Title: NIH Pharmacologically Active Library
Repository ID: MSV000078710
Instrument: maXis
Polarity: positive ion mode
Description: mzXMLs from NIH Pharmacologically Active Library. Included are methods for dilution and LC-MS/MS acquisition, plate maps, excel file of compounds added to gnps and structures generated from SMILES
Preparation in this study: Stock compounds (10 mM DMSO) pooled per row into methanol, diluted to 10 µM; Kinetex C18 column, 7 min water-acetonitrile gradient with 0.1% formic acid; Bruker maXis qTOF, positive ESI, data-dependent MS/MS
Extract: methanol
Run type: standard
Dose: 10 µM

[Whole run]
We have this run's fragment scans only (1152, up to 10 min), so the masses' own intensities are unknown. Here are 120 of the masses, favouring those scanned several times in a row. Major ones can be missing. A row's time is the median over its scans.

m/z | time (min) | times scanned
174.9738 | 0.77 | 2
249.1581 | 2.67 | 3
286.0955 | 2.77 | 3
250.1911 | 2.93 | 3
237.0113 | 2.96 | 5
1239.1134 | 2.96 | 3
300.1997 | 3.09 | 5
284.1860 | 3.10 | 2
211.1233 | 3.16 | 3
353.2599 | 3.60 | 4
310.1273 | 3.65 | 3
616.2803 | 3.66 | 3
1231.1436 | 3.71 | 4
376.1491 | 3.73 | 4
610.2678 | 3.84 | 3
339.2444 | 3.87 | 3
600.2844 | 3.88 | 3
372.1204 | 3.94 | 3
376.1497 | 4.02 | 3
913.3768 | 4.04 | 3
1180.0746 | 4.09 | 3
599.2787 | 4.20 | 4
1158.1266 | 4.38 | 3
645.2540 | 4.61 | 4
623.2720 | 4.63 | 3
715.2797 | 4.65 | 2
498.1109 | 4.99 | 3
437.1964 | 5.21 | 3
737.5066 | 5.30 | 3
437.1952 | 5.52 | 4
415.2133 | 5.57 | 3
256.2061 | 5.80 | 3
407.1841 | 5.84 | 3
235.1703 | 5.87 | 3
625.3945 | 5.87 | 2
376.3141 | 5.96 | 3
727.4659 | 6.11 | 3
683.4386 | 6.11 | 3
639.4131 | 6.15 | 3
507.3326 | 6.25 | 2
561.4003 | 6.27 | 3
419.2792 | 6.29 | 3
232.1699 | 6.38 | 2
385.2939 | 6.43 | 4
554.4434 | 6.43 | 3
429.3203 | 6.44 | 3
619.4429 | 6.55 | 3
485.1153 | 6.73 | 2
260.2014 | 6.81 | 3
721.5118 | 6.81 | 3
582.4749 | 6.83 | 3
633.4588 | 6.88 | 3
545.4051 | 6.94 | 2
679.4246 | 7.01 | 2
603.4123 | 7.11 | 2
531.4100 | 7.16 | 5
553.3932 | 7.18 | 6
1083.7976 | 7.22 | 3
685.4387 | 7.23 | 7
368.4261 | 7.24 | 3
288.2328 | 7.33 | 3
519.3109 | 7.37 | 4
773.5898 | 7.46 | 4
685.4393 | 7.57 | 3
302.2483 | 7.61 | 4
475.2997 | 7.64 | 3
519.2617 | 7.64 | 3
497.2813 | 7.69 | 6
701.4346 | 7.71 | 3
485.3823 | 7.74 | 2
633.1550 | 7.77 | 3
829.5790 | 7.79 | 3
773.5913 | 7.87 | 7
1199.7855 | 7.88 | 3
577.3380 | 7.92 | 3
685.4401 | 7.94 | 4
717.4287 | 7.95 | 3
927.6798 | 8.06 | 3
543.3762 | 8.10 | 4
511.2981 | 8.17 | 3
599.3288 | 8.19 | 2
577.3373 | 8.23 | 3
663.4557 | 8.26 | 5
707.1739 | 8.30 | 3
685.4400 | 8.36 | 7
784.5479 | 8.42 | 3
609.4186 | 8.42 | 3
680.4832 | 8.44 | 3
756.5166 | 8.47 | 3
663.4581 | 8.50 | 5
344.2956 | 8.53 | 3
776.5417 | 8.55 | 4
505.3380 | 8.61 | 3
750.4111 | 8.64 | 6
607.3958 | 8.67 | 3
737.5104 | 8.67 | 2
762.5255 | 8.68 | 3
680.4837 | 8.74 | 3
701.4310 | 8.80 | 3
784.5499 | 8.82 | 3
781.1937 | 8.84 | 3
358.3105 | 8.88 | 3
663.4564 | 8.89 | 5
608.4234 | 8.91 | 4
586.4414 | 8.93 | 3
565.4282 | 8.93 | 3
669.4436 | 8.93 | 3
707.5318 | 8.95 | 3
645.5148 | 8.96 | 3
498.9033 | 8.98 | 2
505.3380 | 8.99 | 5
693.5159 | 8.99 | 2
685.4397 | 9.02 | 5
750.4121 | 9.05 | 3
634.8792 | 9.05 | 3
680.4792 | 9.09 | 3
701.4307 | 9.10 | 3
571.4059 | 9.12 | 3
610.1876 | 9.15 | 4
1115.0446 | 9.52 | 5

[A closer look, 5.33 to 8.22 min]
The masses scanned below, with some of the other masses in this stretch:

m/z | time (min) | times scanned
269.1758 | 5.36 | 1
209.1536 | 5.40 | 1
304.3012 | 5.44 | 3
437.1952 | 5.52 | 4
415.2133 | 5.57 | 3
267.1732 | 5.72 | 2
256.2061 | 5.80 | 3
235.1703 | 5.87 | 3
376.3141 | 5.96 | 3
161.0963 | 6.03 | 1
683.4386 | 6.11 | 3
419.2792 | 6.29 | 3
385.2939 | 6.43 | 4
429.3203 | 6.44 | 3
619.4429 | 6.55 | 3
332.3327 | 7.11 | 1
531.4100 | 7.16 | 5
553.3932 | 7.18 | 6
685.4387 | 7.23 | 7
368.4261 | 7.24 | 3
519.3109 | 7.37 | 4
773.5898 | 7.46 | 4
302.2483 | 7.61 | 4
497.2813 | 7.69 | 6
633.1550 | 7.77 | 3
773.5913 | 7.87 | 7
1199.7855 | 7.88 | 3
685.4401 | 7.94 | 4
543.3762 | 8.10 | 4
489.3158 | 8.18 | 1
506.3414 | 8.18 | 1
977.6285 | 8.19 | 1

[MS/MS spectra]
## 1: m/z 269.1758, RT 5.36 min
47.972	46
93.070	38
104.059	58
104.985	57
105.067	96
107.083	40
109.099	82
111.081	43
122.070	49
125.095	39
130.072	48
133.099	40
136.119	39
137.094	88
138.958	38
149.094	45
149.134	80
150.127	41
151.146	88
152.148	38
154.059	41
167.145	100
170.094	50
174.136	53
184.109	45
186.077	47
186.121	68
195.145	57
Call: Ion formula probably C15H25O4+. A better scan would help confirm this. Some main peaks are unassigned, so the spectrum may be mixed.

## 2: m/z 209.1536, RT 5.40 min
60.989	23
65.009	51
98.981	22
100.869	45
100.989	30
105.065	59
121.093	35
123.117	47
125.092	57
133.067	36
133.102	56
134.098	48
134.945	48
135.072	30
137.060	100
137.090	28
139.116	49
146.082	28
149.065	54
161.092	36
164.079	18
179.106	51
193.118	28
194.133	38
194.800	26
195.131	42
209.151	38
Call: Ion formula probably C13H21O2+. Some main peaks are unassigned, so the spectrum may be mixed.

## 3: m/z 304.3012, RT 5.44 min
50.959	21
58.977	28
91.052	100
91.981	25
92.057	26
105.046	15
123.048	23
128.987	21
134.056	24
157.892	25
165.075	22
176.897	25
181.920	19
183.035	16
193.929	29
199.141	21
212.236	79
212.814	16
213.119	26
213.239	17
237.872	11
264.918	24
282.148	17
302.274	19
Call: The ion is C21H38N+. Some main peaks are unassigned, so the spectrum may be mixed.

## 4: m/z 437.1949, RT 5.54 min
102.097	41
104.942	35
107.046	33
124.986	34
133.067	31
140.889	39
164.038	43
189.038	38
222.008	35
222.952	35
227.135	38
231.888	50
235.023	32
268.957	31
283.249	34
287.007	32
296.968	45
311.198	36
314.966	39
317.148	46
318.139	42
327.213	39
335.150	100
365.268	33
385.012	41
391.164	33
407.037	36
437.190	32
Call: Ion formula probably C24H30NaO6+. This ion alone may not settle the call. Some main peaks are unassigned, so the spectrum may be mixed.

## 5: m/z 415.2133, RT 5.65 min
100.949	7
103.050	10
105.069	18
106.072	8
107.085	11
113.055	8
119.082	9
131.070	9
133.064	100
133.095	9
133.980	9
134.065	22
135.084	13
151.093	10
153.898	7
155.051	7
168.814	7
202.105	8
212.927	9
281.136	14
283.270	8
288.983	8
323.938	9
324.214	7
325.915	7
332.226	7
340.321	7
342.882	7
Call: Ion formula probably C24H31O6+. A better scan would help confirm this.

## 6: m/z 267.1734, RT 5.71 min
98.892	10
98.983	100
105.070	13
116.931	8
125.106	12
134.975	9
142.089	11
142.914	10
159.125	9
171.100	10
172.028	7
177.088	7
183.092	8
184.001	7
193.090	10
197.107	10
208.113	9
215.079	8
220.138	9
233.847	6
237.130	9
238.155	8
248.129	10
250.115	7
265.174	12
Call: Ion C12H28O4P+, likely [M+H]+ of C12H27O4P; structure open. Likely class: Organic phosphoric acids and derivatives. A better scan would help confirm this.

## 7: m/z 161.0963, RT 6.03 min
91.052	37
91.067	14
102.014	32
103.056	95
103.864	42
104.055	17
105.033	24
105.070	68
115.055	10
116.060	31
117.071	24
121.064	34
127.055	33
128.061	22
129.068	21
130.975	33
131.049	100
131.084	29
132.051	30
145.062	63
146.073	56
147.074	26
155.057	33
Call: The ion is C11H13O+.

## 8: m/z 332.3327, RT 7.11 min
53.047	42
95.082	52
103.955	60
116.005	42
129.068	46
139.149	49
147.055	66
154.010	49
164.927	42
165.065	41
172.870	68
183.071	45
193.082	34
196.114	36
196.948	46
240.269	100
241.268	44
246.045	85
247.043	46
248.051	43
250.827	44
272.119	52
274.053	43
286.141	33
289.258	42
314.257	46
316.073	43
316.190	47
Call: Tentatively Benzyl-dimethyl-tetradecylammonium, CCCCCCCCCCCCCC[N+](C)(C)Cc1ccccc1 or a related isomer (C23H42N, [M]+). Some main peaks are unassigned, so the spectrum may be mixed.

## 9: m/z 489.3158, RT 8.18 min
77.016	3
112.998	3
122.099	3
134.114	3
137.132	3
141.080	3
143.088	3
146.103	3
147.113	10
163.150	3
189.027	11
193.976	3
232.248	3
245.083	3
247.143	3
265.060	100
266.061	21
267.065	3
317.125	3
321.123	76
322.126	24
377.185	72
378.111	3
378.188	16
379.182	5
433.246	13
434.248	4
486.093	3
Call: Ion C29H46O4P+, likely [M+H]+ of C29H45O4P; structure open. Likely class: Organic phosphoric acids and derivatives.

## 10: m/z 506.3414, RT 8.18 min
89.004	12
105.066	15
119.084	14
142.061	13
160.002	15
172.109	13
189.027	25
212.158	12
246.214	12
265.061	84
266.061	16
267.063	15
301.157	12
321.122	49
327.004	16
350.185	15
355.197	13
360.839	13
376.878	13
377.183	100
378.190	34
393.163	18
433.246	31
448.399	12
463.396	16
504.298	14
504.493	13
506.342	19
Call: Appears at about the same time as scan 9, and the two masses fit one molecule, C29H45O4P, as [M+H]+ there and [M+NH4]+ here. Tentatively bis(2,4-ditert-butylphenyl) methyl phosphate, COP(=O)(Oc1ccc(C(C)(C)C)cc1C(C)(C)C)Oc1ccc(C(C)(C)C)cc1C(C)(C)C (C29H45O4P, [M+NH4]+). A better scan would help confirm this.
Ranked candidates for C29H45O4P [M+NH4]+:
  0.55 bis(2,4-ditert-butylphenyl) methyl phosphate, COP(=O)(Oc1ccc(C(C)(C)C)cc1C(C)(C)C)Oc1ccc(C(C)(C)C)cc1C(C)(C)C
  0.45 none of these

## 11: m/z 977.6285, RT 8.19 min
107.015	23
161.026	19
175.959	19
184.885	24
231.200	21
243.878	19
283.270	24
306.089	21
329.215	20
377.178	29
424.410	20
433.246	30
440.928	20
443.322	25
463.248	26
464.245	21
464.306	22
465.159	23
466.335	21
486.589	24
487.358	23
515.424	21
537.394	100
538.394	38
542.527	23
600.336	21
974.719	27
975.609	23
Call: Comes out with scan 10, and together they fit one molecule, C29H45O4P, as [M+NH4]+ there and [2M+H]+ here. That would make the ion C58H91O8P2+.

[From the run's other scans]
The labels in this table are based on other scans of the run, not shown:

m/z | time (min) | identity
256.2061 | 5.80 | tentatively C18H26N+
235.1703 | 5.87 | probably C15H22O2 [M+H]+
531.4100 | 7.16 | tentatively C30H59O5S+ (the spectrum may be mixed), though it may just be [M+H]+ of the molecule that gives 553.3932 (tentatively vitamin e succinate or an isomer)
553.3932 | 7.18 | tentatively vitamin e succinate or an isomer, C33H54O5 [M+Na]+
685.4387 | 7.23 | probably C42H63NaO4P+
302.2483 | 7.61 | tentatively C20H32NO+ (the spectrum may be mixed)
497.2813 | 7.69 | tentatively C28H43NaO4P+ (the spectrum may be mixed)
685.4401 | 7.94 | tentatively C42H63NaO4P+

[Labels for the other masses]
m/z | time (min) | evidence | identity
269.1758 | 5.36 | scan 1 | tentatively C15H25O4+ (the spectrum may be mixed)
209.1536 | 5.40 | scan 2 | tentatively C13H21O2+ (the spectrum may be mixed)
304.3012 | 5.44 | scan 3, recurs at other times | probably C21H38N+ (the spectrum may be mixed) (perhaps background, or a peak's tail)
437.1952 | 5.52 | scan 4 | tentatively C24H30NaO6+ (the spectrum may be mixed)
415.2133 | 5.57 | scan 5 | tentatively C24H31O6+
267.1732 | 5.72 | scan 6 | probably C12H27O4P [M+H]+
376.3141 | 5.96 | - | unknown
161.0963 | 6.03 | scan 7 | C11H13O+
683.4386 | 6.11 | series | probably a PEG-type polymer or detergent, in a series with steps of C2H4O
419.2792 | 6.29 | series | probably a PEG-type polymer or detergent, in a series with steps of C2H4O
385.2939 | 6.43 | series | probably a PEG-type polymer or detergent, in a series with steps of C2H4O
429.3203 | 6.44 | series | probably a PEG-type polymer or detergent, in a series with steps of C2H4O
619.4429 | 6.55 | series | probably a PEG-type polymer or detergent, in a series with steps of C2H4O
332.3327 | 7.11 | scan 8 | tentatively Benzyl-dimethyl-tetradecylammonium or an isomer, C23H42N [M]+ (the spectrum may be mixed), usually a lab contaminant
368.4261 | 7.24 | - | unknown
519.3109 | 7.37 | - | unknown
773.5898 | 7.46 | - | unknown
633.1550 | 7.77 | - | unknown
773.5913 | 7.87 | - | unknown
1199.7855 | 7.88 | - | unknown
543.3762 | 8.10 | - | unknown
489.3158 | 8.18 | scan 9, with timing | probably [M+H]+ of the molecule that gives 506.3414 (tentatively bis(2,4-ditert-butylphenyl) methyl phosphate), usually a lab contaminant
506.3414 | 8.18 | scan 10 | tentatively bis(2,4-ditert-butylphenyl) methyl phosphate, C29H45O4P [M+NH4]+, usually a lab contaminant
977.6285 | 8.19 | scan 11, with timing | probably [2M+H]+ of the molecule that gives 506.3414 (tentatively bis(2,4-ditert-butylphenyl) methyl phosphate), usually a lab contaminant

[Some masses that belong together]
- At 8.18 min, 3 masses probably come from one molecule, tentatively bis(2,4-ditert-butylphenyl) methyl phosphate (C29H45O4P), usually a lab contaminant: 506.3414 [M+NH4]+, 489.3158 [M+H]+ and 977.6285 [2M+H]+.